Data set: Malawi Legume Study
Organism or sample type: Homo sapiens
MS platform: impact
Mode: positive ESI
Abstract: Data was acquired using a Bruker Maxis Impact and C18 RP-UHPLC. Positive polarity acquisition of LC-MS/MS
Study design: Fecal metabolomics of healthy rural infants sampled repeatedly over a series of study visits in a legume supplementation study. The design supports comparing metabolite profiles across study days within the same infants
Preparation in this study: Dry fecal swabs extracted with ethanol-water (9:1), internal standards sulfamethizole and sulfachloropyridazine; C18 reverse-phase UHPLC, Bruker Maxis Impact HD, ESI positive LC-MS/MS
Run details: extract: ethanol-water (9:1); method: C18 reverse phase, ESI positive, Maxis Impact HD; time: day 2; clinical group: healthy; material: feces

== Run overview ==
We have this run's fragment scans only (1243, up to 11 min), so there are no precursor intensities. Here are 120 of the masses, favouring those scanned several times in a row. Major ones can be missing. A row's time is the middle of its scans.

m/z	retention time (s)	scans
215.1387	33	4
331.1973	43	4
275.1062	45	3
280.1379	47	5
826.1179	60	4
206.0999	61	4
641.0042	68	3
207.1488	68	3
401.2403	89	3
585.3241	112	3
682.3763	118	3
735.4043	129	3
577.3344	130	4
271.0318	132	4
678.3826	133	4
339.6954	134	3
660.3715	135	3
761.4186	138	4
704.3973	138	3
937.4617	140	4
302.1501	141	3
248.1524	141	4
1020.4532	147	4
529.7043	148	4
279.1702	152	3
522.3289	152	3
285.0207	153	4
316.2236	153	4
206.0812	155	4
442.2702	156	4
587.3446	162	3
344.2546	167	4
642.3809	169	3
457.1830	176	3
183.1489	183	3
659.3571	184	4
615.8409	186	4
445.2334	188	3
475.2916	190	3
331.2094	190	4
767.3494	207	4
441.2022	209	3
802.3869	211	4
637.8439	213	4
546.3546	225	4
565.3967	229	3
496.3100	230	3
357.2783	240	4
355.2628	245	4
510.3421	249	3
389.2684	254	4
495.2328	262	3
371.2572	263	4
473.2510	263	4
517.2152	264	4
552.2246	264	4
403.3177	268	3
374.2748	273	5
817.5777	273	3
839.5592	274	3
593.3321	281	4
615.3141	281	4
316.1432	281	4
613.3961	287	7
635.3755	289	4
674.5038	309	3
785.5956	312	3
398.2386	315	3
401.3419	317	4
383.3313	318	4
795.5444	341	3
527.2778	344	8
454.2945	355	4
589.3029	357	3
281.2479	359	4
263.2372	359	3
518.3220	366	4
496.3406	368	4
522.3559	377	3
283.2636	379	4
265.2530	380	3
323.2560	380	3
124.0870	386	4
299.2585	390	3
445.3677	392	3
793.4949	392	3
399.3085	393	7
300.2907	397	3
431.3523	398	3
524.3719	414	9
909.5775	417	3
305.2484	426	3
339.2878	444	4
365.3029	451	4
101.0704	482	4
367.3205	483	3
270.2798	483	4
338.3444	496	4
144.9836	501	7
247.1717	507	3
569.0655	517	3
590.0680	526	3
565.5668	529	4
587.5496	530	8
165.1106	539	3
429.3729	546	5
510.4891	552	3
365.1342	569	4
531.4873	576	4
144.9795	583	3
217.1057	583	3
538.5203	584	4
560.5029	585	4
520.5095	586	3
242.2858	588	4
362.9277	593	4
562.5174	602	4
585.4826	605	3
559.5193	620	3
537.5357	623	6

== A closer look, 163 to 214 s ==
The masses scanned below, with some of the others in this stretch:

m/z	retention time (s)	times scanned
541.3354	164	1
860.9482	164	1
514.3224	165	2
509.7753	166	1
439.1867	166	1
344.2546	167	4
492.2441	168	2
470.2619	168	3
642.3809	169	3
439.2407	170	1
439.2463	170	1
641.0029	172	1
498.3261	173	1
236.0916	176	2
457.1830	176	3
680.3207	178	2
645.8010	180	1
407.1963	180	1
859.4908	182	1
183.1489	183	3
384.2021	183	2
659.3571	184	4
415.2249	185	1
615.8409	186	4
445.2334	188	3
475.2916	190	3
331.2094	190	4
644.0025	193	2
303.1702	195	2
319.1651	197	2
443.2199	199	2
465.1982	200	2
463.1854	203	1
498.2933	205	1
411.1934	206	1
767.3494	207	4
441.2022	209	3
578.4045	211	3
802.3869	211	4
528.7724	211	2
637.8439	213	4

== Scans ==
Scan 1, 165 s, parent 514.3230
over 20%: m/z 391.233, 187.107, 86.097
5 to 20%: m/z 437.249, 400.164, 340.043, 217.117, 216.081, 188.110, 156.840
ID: Likely formula C24H43N5O7 ([M+H]+, ion C24H44N5O7+). This scan alone may not settle the call. (p = 0.72).
Annotated peaks:
86.097 C5H12N+
187.107 C8H15N2O3+
217.117 C9H17N2O4+
437.249 C22H35N3O6+•

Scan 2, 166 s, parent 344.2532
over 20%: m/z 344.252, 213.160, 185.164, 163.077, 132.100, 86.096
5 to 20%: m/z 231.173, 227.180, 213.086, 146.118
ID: Likely formula C17H33N3O4 ([M+H]+, ion C17H34N3O4+). This scan alone may not settle the call. (p = 0.72).
Annotated peaks:
86.096 C5H12N+
185.164 C10H21N2O+
213.160 C11H21N2O2+
344.252 C17H34N3O4+ (precursor)
Chance of each structure for C17H33N3O4 [M+H]+:
Ile-Val-Leu, CCC(C)C(N)C(=O)NC(C(=O)NC(CC(C)C)C(=O)O)C(C)C (0.06)
CCC(C)C(N)C(=O)N1CCCC1C(O)NC(C(=O)O)C(C)CC (0.04)
Leu-Val-Leu, CC(C)CC(N)C(=O)NC(C(=O)NC(CC(C)C)C(=O)O)C(C)C (0.03)
Val-Ile-Leu, CCC(C)C(NC(=O)C(N)C(C)C)C(=O)NC(CC(C)C)C(=O)O (0.03)
Leu-Val-Ile, CCC(C)C(NC(=O)C(NC(=O)C(N)CC(C)C)C(C)C)C(=O)O (0.03)
other (0.81)

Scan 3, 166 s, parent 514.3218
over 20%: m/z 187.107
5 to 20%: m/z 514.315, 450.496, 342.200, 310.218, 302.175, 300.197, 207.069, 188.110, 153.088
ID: Ion formula probably C24H44N5O7+. This scan alone may not settle the call. (p = 0.72).
Annotated peaks:
153.088 C4H13N2O4+
187.107 C8H15N2O3+
342.200 C16H28N3O5+

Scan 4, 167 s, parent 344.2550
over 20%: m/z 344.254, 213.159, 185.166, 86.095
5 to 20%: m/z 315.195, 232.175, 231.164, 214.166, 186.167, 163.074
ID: Likely formula C17H33N3O4 ([M+H]+, ion C17H34N3O4+). This scan alone may not settle the call. (p = 0.73).
Annotated peaks:
86.095 C5H12N+
213.159 C11H21N2O2+
344.254 C17H34N3O4+ (precursor)
Chance of each structure for C17H33N3O4 [M+H]+:
Ile-Val-Ile, CCC(C)C(N)C(=O)NC(C(=O)NC(C(=O)O)C(C)CC)C(C)C (0.12)
Ile-Val-Leu, CCC(C)C(N)C(=O)NC(C(=O)NC(CC(C)C)C(=O)O)C(C)C (0.05)
Val-Ile-Ile, CCC(C)C(NC(=O)C(NC(=O)C(N)C(C)C)C(C)CC)C(=O)O (0.03)
Leu-Val-Leu, CC(C)CC(N)C(=O)NC(C(=O)NC(CC(C)C)C(=O)O)C(C)C (0.03)
Val-Ile-Leu, CCC(C)C(NC(=O)C(N)C(C)C)C(=O)NC(CC(C)C)C(=O)O (0.03)
other (0.74)

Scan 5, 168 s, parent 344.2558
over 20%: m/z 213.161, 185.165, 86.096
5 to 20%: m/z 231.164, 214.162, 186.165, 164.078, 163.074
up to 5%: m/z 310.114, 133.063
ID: Likely formula C17H33N3O4 ([M+H]+, ion C17H34N3O4+). This scan alone may not settle the call. (p = 0.72).
Annotated peaks:
86.096 C5H12N+
163.074 C10H11O2+
185.165 C10H21N2O+
213.161 C11H21N2O2+
Chance of each structure for C17H33N3O4 [M+H]+:
Ile-Val-Ile, CCC(C)C(N)C(=O)NC(C(=O)NC(C(=O)O)C(C)CC)C(C)C (0.12)
Ile-Val-Leu, CCC(C)C(N)C(=O)NC(C(=O)NC(CC(C)C)C(=O)O)C(C)C (0.05)
Val-Ile-Ile, CCC(C)C(NC(=O)C(NC(=O)C(N)C(C)C)C(C)CC)C(=O)O (0.03)
Leu-Val-Leu, CC(C)CC(N)C(=O)NC(C(=O)NC(CC(C)C)C(=O)O)C(C)C (0.03)
Val-Ile-Leu, CCC(C)C(NC(=O)C(N)C(C)C)C(=O)NC(CC(C)C)C(=O)O (0.03)
other (0.74)

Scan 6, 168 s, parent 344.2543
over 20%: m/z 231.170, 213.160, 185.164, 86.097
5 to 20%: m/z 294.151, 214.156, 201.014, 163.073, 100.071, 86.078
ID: Likely formula C17H33N3O4 ([M+H]+, ion C17H34N3O4+). (p = 0.78).
Annotated peaks:
86.097 C5H12N+
185.164 C10H21N2O+
213.160 C11H21N2O2+
231.170 C11H23N2O3+
Chance of each structure for C17H33N3O4 [M+H]+:
Ile-Val-Ile, CCC(C)C(N)C(=O)NC(C(=O)NC(C(=O)O)C(C)CC)C(C)C (0.15)
Ile-Val-Leu, CCC(C)C(N)C(=O)NC(C(=O)NC(CC(C)C)C(=O)O)C(C)C (0.07)
Val-Ile-Ile, CCC(C)C(NC(=O)C(NC(=O)C(N)C(C)C)C(C)CC)C(=O)O (0.04)
Leu-Val-Leu, CC(C)CC(N)C(=O)NC(C(=O)NC(CC(C)C)C(=O)O)C(C)C (0.04)
Val-Ile-Leu, CCC(C)C(NC(=O)C(N)C(C)C)C(=O)NC(CC(C)C)C(=O)O (0.04)
other (0.66)

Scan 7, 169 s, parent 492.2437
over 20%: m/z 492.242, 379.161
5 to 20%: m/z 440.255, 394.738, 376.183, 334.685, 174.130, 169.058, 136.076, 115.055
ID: By mass alone: 136.076 C8H10NO+. Often a marker: 136.076 (tyrosine immonium); isomers are possible.

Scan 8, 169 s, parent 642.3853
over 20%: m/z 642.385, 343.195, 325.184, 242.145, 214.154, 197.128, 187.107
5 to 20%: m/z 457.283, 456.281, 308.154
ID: Ion formula probably C29H52N7O9+. This scan alone may not settle the call. (p = 0.57).
Annotated peaks:
187.107 C8H15N2O3+
197.128 C10H17N2O2+
214.154 C10H20N3O2+
242.145 C6H20N5O5+
308.154 C24H20+•
456.281 C21H38N5O6+
457.283 C18H41N4O9+
642.385 C29H52N7O9+ (precursor)

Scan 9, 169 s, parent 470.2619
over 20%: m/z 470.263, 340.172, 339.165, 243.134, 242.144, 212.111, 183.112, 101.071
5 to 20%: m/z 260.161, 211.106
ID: Ion formula probably C26H36N3O5+. This scan alone may not settle the call.

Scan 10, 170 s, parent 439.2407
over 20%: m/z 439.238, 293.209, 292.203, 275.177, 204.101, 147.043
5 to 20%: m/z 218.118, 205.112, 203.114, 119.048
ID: Ion formula probably C25H32N3O4+. What was isolated is the M+1 isotope of that ion. (p = 0.53)

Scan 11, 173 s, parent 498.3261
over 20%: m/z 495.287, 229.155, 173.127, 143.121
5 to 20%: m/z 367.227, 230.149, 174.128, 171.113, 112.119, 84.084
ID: By mass alone: 174.128 C12H16N+.

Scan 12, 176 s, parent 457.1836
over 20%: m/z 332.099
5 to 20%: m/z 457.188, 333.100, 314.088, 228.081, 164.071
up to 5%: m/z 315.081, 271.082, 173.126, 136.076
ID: No confident match or formula.

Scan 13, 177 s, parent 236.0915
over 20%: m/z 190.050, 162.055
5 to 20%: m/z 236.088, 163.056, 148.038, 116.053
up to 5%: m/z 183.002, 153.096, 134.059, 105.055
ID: Likely formula C12H13NO4 ([M+H]+, ion C12H14NO4+). This scan alone may not settle the call. (p = 0.86).
Annotated peaks:
105.055 C4H9O3+
162.055 C9H8NO2+
190.050 C10H8NO3+
Chance of each structure for C12H13NO4 [M+H]+:
CCOC(=O)CC1C(=O)Nc2ccc(O)cc21 (in silico) (0.10)
other (0.90)

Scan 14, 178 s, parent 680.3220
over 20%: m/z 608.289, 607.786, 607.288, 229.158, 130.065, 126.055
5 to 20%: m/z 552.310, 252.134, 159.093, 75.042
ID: By mass alone: 130.065 C9H8N+, 126.055 C6H8NO2+. Often a marker: 130.065 (indole methylene); isomers are possible.

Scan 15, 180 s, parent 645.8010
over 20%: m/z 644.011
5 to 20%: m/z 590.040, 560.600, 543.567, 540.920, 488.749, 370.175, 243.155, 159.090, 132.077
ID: Not annotated.

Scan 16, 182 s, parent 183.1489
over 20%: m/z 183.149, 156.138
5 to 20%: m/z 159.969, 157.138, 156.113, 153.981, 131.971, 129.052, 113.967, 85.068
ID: Likely formula C10H18N2O ([M+H]+, ion C10H19N2O+). This scan alone may not settle the call. (p = 0.86).
Annotated peaks:
156.138 C9H18NO+
183.149 C10H19N2O+ (precursor)

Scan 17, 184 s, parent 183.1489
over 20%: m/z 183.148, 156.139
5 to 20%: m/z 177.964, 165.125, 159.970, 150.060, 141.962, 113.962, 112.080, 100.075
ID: Likely formula C10H18N2O ([M+H]+, ion C10H19N2O+). (p = 0.77).
Annotated peaks:
100.075 C5H10NO+
156.139 C9H18NO+
183.148 C10H19N2O+ (precursor)

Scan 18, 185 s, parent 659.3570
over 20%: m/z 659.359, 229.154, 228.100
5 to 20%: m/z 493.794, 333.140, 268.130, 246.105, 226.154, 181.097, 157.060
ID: By mass alone: 157.060 C6H9N2O3+.

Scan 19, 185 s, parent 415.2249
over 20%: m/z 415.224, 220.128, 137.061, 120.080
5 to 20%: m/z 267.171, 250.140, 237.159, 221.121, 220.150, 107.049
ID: Ion formula probably C23H31N2O5+. This scan alone may not settle the call.

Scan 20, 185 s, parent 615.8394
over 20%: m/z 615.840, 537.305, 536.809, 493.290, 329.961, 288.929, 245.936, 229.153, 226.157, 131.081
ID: Reads as inorganic or metal-containing ion. (p = 0.65)

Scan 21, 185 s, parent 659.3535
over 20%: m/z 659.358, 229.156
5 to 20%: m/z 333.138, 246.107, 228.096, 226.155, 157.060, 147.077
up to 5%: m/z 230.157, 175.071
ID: By mass alone: 157.060 C6H9N2O3+.

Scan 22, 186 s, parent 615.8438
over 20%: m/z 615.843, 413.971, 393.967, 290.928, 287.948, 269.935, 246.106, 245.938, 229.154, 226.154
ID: Reads as inorganic or metal-containing ion. (p = 0.65)

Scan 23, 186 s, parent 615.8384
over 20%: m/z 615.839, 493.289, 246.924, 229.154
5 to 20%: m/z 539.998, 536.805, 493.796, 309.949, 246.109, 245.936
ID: Reads as inorganic or metal-containing ion. (p = 0.65)

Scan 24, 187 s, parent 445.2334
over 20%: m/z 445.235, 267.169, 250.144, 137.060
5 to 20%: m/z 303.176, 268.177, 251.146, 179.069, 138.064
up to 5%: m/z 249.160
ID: Tentatively JBIR-94, COc1cc(CCC(=O)NCCCCNC(=O)CCc2ccc(O)c(OC)c2)ccc1O (C24H32N2O6, [M+H]+). (p = 0.65). Likely class: Phenols.
Annotated peaks:
137.060 C8H9O2+
179.069 C10H11O3+
249.160 C14H21N2O2+
250.144 C14H20NO3+
267.169 C14H23N2O3+
268.177 C14H24N2O3+•
445.235 C24H33N2O6+ (precursor)
Chance of each structure for C24H32N2O6 [M+H]+:
JBIR-94, COc1cc(CCC(=O)NCCCCNC(=O)CCc2ccc(O)c(OC)c2)ccc1O (0.65)
other (0.35)

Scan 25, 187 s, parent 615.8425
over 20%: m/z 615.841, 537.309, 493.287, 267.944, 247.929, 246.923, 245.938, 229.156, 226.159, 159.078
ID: Reads as inorganic or metal-containing ion. (p = 0.65)

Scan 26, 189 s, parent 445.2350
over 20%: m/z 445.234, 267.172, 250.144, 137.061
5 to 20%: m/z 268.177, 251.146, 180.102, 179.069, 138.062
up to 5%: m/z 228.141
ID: Ion formula probably C24H33N2O6+. This scan alone may not settle the call.

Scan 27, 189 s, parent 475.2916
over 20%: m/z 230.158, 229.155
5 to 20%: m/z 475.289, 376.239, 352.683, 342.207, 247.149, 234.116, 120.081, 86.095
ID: Ion formula probably C25H39N4O5+. (p = 0.67).
Annotated peaks:
86.095 C5H12N+
120.081 C8H10N+
229.155 C11H21N2O3+
342.207 C21H28NO3+
376.239 C24H30N3O+
475.289 C25H39N4O5+ (precursor)
Chance of each structure for C25H38N4O5 [M+H]+:
CCC(C)C(NC(=O)C1CCCN1C(=O)C(NC(=O)C(N)Cc1ccccc1)C(C)C)C(=O)O (in silico) (0.04)
CC(C)CC(NC(=O)C1CCCN1C(=O)C(NC(=O)C(N)Cc1ccccc1)C(C)C)C(=O)O (in silico) (0.04)
CCC(C)C(NC(=O)C1CCCN1C(=O)C(Cc1ccccc1)NC(=O)C(N)C(C)C)C(=O)O (in silico) (0.03)
other (0.89)

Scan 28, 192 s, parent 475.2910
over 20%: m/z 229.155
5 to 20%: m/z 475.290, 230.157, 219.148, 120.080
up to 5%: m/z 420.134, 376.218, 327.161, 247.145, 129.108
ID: Ion formula probably C25H39N4O5+. This scan alone may not settle the call. (p = 0.79).
Annotated peaks:
120.080 C8H10N+
219.148 C13H19N2O+
229.155 C11H21N2O3+
475.290 C25H39N4O5+ (precursor)

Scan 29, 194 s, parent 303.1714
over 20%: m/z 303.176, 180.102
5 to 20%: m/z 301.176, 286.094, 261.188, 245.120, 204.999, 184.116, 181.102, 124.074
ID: Likely formula C17H22N2O3 ([M+H]+, ion C17H23N2O3+). This scan alone may not settle the call. (p = 0.85).
Annotated peaks:
180.102 C10H14NO2+

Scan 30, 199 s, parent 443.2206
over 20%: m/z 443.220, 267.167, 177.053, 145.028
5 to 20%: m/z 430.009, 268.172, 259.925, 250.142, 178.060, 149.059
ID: Ion formula probably C24H31N2O6+. This scan alone may not settle the call. (p = 0.84).
Annotated peaks:
145.028 C9H5O2+
149.059 C9H9O2+
177.053 C10H9O3+
250.142 C14H20NO3+
443.220 C24H31N2O6+ (precursor)

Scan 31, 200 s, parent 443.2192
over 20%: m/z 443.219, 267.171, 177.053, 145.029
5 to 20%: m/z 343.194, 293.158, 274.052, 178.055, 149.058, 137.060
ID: Ion formula probably C24H31N2O6+. (p = 0.87).
Annotated peaks:
137.060 C8H9O2+
145.029 C9H5O2+
177.053 C10H9O3+
267.171 C14H23N2O3+
443.219 C24H31N2O6+ (precursor)

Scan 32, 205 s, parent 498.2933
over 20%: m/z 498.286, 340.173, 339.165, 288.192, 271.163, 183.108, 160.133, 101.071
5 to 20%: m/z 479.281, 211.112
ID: By mass alone: 160.133 C8H18NO2+, 101.071 C4H9N2O+.

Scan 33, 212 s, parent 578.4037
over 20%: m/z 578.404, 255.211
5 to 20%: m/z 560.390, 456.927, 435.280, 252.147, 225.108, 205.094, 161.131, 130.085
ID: Ion formula probably C33H56NO7+. This scan alone may not settle the call.

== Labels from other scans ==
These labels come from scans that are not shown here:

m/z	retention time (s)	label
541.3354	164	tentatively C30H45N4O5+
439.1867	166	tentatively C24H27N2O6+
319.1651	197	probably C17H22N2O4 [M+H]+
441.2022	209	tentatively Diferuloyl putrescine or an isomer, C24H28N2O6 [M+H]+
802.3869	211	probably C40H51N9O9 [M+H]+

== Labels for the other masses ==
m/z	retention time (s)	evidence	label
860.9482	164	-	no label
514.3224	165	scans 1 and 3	probably C24H43N5O7 [M+H]+
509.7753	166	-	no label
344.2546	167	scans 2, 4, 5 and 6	probably C17H33N3O4 [M+H]+
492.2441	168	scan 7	no label
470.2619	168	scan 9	tentatively C26H36N3O5+
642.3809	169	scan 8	tentatively C29H52N7O9+
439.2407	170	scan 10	perhaps an isotope peak of C25H32N3O4+
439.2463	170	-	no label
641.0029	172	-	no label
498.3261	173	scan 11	no label
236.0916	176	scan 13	probably C12H13NO4 [M+H]+
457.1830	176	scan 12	no label
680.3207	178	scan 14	no label
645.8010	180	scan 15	no label
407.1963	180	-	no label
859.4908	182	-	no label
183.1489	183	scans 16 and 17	probably C10H18N2O [M+H]+
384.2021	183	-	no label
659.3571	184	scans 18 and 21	no label
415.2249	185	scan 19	tentatively C23H31N2O5+
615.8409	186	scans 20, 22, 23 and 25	probably an inorganic or metal-containing ion
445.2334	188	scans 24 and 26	tentatively JBIR-94, C24H32N2O6 [M+H]+
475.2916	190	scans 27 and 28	tentatively C25H39N4O5+
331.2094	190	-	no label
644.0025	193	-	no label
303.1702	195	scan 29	probably C17H22N2O3 [M+H]+
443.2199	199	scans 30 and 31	tentatively C24H31N2O6+
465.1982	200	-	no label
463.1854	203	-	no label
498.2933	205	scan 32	no label
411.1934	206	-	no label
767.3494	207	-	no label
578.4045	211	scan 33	tentatively C33H56NO7+
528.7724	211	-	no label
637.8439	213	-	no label